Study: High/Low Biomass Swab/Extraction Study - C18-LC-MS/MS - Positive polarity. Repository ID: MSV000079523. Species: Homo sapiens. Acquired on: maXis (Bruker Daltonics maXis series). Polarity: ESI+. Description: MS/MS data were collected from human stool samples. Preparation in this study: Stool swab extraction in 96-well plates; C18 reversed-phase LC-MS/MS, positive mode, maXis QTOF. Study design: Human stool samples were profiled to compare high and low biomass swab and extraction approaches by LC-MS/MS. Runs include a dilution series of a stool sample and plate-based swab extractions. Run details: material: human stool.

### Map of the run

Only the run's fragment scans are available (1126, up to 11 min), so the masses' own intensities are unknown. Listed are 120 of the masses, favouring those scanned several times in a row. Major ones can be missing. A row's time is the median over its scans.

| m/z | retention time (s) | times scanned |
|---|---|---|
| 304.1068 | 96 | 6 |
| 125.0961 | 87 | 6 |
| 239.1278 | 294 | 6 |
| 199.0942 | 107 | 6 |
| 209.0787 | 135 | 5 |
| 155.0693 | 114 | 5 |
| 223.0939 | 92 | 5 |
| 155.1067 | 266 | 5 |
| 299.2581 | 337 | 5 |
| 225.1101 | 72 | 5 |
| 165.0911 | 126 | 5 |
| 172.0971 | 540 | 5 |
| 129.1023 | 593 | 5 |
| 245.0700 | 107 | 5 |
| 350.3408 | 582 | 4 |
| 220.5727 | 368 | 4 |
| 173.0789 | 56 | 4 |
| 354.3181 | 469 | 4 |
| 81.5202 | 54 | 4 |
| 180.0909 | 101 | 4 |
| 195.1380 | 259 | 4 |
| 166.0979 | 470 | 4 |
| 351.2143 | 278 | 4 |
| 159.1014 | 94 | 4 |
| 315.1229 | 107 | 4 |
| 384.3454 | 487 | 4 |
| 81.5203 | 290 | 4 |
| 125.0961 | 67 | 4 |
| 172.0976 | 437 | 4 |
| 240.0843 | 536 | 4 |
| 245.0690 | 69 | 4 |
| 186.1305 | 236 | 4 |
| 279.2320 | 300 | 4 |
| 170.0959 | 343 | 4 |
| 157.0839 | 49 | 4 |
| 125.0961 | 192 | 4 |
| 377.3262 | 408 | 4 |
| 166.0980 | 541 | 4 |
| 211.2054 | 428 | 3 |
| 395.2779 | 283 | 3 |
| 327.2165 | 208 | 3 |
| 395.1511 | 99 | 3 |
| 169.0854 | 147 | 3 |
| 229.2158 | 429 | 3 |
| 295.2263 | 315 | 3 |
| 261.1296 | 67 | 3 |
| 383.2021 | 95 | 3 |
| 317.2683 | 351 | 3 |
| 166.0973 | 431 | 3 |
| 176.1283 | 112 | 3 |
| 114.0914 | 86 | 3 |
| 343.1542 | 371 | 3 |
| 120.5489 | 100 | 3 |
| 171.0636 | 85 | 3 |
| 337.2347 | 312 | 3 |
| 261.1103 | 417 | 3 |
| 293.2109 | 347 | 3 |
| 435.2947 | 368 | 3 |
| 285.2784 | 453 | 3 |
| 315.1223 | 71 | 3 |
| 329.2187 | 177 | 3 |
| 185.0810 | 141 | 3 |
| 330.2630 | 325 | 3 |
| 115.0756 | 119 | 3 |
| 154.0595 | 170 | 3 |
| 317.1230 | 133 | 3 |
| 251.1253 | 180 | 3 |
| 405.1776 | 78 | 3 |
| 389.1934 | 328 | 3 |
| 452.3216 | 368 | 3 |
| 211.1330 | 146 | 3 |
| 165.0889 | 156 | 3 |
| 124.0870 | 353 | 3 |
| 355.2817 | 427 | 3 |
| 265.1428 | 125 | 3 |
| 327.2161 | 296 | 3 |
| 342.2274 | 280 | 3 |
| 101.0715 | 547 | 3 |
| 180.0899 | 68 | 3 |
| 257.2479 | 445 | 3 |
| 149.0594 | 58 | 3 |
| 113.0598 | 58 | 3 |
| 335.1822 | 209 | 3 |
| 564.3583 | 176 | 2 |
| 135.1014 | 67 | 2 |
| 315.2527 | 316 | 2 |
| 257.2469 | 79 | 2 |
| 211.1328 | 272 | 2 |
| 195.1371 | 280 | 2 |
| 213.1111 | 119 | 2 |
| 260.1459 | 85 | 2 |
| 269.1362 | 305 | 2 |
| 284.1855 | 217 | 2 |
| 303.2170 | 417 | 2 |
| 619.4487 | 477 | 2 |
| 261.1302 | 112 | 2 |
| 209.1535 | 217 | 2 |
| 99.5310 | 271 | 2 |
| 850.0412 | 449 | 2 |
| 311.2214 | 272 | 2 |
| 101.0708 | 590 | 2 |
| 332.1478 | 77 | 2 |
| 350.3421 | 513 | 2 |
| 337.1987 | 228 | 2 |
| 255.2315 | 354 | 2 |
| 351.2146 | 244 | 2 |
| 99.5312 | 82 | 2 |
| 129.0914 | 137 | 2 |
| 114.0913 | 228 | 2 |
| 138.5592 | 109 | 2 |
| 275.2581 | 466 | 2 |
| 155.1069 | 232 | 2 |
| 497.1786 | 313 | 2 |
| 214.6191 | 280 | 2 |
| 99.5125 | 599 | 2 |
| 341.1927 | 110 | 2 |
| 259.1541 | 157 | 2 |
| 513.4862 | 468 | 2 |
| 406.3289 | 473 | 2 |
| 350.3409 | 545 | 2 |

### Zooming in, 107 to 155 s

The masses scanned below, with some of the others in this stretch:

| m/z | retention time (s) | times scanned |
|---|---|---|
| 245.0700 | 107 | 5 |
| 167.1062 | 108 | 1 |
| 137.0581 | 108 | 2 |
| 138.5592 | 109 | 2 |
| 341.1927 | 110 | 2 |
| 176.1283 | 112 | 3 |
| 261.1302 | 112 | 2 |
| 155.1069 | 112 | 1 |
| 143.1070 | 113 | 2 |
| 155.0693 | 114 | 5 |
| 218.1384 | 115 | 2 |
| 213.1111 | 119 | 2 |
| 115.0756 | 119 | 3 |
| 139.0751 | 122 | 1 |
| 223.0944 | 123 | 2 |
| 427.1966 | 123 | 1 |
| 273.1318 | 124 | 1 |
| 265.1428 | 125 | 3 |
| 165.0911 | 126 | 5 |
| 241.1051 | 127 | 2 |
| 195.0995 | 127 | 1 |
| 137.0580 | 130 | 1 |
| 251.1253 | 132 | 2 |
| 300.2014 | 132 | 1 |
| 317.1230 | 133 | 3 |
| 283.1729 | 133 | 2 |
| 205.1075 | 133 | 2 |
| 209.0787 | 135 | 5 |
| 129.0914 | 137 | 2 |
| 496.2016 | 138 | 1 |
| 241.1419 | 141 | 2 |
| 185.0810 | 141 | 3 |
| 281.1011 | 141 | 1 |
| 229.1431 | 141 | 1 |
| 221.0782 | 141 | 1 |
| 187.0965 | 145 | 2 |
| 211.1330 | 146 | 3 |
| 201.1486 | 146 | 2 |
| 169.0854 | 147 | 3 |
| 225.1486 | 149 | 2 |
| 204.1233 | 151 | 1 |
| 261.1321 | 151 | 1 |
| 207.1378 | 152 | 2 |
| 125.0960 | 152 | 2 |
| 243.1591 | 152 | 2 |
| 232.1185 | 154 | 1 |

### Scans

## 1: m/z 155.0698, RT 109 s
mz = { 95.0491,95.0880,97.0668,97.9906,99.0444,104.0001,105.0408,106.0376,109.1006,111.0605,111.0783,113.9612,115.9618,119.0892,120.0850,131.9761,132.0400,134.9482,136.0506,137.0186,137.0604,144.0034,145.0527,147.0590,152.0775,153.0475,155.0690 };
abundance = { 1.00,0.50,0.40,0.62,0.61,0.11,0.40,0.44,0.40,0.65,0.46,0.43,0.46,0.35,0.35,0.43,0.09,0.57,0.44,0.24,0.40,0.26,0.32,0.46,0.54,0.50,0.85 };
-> Neutral losses: C2H4O2 to 95.0491. Assigned product ions: 99.0444 C5H7O2+, 95.0491 C6H7O+. Ion formula probably C8H11O3+. Some main peaks are unassigned, so the spectrum may be mixed.

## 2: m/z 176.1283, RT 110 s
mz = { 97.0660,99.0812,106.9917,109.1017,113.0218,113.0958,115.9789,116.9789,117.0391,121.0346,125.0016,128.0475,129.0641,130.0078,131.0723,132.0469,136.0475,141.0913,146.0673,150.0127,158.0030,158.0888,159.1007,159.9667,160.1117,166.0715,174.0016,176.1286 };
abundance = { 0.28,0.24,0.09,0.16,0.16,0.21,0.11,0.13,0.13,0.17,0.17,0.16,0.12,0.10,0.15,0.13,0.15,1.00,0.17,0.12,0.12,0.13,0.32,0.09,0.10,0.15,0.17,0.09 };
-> Neutral losses: NH3 to 159.1007, H2O + NH3 to 141.0913. Peaks explained: 159.1007 C8H15O3+, 141.0913 C8H13O2+. The ion is C8H18NO3+.

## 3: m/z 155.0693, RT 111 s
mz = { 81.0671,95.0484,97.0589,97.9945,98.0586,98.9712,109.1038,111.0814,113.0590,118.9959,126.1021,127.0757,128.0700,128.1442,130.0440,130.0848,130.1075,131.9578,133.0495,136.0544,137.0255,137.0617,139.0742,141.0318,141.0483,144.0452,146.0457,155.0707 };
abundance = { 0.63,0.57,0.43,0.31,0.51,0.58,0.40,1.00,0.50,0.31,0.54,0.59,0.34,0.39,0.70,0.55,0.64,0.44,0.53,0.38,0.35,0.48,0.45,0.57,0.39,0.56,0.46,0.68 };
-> Neutral losses: C2H2O to 113.0590, C2H4O2 to 95.0484. Ion formula probably C8H11O3+. This scan alone may not settle the call. Some main peaks are unassigned, so the spectrum may be mixed.

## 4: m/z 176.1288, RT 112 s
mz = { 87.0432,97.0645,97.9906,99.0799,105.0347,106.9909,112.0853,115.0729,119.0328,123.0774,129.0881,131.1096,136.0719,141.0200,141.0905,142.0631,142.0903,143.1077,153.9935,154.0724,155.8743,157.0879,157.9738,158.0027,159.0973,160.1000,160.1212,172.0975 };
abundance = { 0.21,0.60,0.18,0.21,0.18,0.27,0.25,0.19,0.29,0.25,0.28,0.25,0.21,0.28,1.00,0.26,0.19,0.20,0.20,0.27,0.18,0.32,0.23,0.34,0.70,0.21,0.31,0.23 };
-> Neutral losses: H2O + NH3 to 141.0905. Assigned product ions: 141.0905 C8H13O2+, 97.0645 C6H9O+, 87.0432 C4H7O2+. The ion is C8H18NO3+. Some main peaks are unassigned, so the spectrum may be mixed.

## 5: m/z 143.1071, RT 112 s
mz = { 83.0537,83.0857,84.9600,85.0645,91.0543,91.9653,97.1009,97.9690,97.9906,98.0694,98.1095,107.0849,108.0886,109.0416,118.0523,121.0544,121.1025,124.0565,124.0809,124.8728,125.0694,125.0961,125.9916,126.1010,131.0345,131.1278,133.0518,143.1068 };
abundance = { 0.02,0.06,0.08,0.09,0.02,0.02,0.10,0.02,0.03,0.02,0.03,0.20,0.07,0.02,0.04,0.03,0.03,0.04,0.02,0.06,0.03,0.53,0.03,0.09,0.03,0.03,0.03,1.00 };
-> Neutral losses: H2O to 125.0961, 2 H2O to 107.0849, CH2O2 to 97.1009, C2H4O2 to 83.0857. C8H15O2+; most likely C8H14O2 as [M+H]+. No structure assigned. This scan alone may not settle the call.

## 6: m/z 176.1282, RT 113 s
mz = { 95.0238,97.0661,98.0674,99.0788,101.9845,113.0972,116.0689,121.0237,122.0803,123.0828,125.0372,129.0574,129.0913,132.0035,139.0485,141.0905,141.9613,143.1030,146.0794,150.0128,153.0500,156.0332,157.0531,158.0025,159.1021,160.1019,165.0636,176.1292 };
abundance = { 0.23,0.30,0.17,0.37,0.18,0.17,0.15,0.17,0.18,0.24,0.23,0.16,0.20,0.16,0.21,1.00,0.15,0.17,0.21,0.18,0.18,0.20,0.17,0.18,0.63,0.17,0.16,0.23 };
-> Neutral losses: NH3 to 159.1021, H2O + NH3 to 141.0905. Assigned product ions: 159.1021 C8H15O3+, 141.0905 C8H13O2+, 97.0661 C6H9O+. The ion is C8H18NO3+. Some main peaks are unassigned, so the spectrum may be mixed.

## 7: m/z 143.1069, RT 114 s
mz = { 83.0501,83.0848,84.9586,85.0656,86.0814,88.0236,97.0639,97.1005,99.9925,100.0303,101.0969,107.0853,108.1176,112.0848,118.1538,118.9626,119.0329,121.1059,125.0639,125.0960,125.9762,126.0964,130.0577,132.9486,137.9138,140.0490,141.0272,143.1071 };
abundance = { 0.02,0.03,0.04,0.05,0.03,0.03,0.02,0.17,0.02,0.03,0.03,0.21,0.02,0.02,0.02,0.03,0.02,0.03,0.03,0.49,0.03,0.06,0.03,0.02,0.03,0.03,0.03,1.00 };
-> Peaks explained: 125.0960 C8H13O+, 107.0853 C8H11+, 101.0969 C6H13O+, 97.1005 C7H13+, 85.0656 C5H9O+, 83.0848 C6H11+. The ion is C8H15O2+.
Possible structures for C8H14O2 [M+H]+ (probability): CCCC1CCCC(=O)O1 19%; 4,6-dimethyloxepan-2-one, CC1COC(=O)CC(C)C1 14%; gamma-Octanolactone, CCCCC1CCC(=O)O1 6%; something else 61%

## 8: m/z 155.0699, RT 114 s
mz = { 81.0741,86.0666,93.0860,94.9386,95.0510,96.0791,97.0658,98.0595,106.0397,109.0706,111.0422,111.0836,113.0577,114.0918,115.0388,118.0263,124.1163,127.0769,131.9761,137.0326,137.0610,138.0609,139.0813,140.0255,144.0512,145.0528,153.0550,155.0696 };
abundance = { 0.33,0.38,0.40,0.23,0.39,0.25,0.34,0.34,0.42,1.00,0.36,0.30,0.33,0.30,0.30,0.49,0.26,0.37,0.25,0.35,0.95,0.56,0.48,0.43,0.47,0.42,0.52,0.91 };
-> Ion formula probably C8H11O3+. This scan alone may not settle the call. Some main peaks are unassigned, so the spectrum may be mixed.

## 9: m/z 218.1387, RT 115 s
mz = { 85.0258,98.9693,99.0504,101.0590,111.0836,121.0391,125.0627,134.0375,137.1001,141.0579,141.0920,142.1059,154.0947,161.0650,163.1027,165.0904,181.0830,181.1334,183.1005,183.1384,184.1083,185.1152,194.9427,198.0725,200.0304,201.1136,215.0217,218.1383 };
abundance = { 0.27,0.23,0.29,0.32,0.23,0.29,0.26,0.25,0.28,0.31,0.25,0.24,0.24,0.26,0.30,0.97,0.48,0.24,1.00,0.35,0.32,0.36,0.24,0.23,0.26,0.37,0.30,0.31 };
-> Neutral losses: H2O + NH3 to 183.1005. Fragment formulas: 201.1136 C10H17O4+, 183.1005 C10H15O3+, 165.0904 C10H13O2+, 101.0590 C5H9O2+. Ion formula probably C10H20NO4+. Some main peaks are unassigned, so the spectrum may be mixed.

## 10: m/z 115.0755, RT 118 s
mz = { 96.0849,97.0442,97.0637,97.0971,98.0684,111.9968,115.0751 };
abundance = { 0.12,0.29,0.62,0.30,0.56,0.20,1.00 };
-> Neutral losses: H2O to 97.0637. C6H11O2+; most likely C6H10O2 as [M+H]+. No structure assigned.

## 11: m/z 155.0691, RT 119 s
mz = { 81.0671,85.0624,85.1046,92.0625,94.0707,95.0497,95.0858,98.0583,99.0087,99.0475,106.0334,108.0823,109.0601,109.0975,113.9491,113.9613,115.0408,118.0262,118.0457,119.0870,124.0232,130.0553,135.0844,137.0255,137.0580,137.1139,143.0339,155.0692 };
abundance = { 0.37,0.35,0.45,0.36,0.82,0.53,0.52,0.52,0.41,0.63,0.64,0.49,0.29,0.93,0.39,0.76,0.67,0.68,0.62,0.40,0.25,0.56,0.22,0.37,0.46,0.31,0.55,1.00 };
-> Neutral losses: H2O to 137.0580. Ion formula probably C8H11O3+. This scan alone may not settle the call. Some main peaks are unassigned, so the spectrum may be mixed.

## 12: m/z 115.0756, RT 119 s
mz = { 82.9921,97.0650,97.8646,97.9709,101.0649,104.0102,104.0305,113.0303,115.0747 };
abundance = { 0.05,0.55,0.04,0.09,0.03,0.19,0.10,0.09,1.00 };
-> C6H11O2+; most likely C6H10O2 as [M+H]+. No structure assigned.
Possible structures for C6H10O2 [M+H]+ (probability): Gamma-Caprolactone, CCC1CCC(=O)O1 15%; something else 85%

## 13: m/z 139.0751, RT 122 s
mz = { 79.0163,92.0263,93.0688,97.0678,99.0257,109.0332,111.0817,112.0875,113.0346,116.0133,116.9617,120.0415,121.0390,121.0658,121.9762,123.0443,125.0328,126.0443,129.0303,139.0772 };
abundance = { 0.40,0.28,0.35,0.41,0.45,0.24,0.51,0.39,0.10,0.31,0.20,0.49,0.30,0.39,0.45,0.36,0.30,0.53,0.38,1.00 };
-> Neutral losses: CH2O2 to 93.0688. Low-mass fragments fit 111.0817 C7H11O+. Formula: undetermined. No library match.

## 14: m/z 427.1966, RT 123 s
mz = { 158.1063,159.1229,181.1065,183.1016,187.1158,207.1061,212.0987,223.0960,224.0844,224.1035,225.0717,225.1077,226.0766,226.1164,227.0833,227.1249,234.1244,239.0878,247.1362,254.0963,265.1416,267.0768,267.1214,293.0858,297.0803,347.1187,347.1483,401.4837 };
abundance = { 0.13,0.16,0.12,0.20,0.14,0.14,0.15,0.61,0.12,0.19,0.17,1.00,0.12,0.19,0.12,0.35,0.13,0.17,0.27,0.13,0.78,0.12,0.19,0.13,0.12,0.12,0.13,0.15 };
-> Neutral losses: C6H10O5 to 265.1416. Low-mass fragments fit 159.1229 C6H15N4O+. Formula: undetermined. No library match.

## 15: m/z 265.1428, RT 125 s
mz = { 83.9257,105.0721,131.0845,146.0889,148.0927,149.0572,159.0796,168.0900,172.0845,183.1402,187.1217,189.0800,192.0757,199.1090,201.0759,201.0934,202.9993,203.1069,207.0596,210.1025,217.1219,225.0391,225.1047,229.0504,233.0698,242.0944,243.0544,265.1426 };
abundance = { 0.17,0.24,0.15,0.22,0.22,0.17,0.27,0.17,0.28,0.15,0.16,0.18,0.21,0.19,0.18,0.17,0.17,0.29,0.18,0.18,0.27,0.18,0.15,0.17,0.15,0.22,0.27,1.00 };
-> Assigned product ions: 203.1069 C13H15O2+, 159.0796 C11H11O+. Ion formula probably C15H21O4+. Some main peaks are unassigned, so the spectrum may be mixed.

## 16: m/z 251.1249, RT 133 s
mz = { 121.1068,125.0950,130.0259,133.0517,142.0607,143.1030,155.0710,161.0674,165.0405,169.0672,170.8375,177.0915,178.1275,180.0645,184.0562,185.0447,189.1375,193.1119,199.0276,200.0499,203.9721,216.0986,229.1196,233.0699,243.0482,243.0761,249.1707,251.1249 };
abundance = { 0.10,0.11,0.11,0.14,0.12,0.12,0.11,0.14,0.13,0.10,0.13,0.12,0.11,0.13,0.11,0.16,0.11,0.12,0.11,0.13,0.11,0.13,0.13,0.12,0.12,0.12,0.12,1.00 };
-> Ion formula probably C12H20NaO4+. This ion alone may not settle the call. Some main peaks are unassigned, so the spectrum may be mixed.

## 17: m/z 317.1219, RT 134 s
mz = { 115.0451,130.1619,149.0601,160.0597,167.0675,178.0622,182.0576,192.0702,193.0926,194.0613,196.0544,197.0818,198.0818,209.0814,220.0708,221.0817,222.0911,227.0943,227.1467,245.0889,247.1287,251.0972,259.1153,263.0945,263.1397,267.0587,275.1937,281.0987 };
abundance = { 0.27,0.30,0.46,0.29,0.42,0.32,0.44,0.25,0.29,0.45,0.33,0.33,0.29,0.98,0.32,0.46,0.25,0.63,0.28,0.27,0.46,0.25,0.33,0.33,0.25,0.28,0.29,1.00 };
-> Neutral losses: 2 H2O to 281.0987. The ion is C14H21O8+. This scan alone may not settle the call. Some main peaks are unassigned, so the spectrum may be mixed.

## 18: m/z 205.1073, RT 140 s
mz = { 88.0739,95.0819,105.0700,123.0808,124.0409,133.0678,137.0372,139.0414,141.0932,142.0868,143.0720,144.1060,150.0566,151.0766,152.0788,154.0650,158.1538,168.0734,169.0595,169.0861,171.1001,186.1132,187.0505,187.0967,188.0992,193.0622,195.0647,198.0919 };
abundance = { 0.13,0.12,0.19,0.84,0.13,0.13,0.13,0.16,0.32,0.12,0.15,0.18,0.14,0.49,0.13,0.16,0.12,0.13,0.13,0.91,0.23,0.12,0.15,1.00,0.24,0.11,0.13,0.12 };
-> Neutral losses: H2O to 187.0967, 2 H2O to 169.0861, 3 H2O to 151.0766. Ion formula probably C9H17O5+.

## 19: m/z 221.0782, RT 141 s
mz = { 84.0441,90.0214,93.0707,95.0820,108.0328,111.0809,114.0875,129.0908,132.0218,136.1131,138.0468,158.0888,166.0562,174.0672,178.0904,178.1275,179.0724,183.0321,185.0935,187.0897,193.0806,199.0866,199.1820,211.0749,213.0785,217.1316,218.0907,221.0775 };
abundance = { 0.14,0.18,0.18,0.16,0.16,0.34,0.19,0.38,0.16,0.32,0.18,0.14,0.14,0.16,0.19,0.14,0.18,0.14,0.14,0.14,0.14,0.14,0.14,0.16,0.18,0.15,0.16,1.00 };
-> Ion formula probably C10H14NaO4+. This ion alone may not settle the call. Some main peaks are unassigned, so the spectrum may be mixed.

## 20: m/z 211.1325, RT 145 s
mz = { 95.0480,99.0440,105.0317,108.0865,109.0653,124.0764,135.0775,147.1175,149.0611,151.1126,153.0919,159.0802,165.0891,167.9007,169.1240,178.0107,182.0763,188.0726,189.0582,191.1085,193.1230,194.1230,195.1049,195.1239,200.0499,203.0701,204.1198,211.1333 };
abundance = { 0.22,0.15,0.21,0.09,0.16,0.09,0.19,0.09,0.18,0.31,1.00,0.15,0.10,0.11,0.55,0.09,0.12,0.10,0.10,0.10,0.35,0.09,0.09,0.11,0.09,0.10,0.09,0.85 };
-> Assigned ions: 193.1230 C12H17O2+, 169.1240 C10H17O2+, 153.0919 C9H13O2+, 151.1126 C10H15O+. Ion formula probably C12H19O3+.

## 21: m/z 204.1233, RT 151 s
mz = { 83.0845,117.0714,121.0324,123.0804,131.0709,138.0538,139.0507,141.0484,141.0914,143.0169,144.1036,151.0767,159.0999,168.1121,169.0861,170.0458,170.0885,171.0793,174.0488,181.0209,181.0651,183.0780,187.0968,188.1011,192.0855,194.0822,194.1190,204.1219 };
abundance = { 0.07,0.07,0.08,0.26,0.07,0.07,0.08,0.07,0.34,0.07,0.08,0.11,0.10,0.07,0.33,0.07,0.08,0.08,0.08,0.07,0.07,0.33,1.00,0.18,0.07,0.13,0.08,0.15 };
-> Assigned product ions: 187.0968 C9H15O4+, 169.0861 C9H13O3+, 141.0914 C8H13O2+, 123.0804 C8H11O+. The ion is C9H18NO4+.

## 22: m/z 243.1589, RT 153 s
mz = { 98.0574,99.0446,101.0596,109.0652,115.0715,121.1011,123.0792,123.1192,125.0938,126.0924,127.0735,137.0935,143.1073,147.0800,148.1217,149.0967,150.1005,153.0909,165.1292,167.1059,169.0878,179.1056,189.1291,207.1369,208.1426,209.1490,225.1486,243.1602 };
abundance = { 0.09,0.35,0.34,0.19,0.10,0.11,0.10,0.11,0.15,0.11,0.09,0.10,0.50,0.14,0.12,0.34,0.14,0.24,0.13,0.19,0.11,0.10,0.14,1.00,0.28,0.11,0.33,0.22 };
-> Peaks explained: 207.1369 C13H19O2+, 143.1073 C8H15O2+. C13H23O4+; most likely C13H22O4 as [M+H]+. No structure assigned.

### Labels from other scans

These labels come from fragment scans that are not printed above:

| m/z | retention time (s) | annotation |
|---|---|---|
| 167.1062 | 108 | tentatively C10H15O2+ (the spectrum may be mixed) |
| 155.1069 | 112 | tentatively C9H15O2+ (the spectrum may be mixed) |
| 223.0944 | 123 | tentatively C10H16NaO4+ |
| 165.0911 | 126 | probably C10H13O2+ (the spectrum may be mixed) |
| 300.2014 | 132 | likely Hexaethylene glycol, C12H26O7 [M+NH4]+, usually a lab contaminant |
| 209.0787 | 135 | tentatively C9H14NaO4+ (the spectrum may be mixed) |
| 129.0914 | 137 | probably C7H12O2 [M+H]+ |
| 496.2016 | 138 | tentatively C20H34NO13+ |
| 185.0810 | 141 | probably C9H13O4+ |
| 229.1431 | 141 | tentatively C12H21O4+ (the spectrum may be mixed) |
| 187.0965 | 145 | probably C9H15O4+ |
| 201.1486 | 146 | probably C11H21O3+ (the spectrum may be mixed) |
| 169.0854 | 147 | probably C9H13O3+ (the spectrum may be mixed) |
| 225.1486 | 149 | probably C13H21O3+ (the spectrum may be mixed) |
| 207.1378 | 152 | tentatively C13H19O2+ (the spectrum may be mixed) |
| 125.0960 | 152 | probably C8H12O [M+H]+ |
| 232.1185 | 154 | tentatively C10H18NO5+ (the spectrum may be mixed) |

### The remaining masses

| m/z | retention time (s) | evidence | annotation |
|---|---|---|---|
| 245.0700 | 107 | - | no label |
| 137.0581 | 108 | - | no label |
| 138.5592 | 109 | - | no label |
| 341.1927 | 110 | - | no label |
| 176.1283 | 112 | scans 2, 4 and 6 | probably C8H18NO3+ |
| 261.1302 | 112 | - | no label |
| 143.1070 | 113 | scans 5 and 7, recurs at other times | probably C8H14O2 [M+H]+ (perhaps background, or a peak's tail) |
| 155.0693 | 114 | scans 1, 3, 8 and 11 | tentatively C8H11O3+ (the spectrum may be mixed) |
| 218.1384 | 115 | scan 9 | tentatively C10H20NO4+ (the spectrum may be mixed) |
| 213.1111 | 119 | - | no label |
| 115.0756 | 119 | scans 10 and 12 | probably C6H10O2 [M+H]+ |
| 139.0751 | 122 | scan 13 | no label |
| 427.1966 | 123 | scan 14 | no label |
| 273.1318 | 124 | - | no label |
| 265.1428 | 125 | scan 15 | tentatively C15H21O4+ (the spectrum may be mixed) |
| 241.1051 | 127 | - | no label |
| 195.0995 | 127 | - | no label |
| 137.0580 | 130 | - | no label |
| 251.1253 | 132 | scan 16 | tentatively C12H20NaO4+ (the spectrum may be mixed) |
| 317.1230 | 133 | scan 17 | probably C14H21O8+ (the spectrum may be mixed) |
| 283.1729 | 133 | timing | probably [M+H]+ of the molecule that gives 300.2014 (likely Hexaethylene glycol), usually a lab contaminant |
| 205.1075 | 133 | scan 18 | tentatively C9H17O5+ |
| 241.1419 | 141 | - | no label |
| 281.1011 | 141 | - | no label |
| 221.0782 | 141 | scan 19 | tentatively C10H14NaO4+ (the spectrum may be mixed) |
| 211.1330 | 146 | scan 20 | tentatively C12H19O3+ |
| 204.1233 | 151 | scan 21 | C9H18NO4+ |
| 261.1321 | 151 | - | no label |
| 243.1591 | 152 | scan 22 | probably C13H22O4 [M+H]+ |

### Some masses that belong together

- At 132 s, 2 masses probably come from one molecule, likely Hexaethylene glycol (C12H26O7), usually a lab contaminant: 300.2014 [M+NH4]+ and 283.1729 [M+H]+.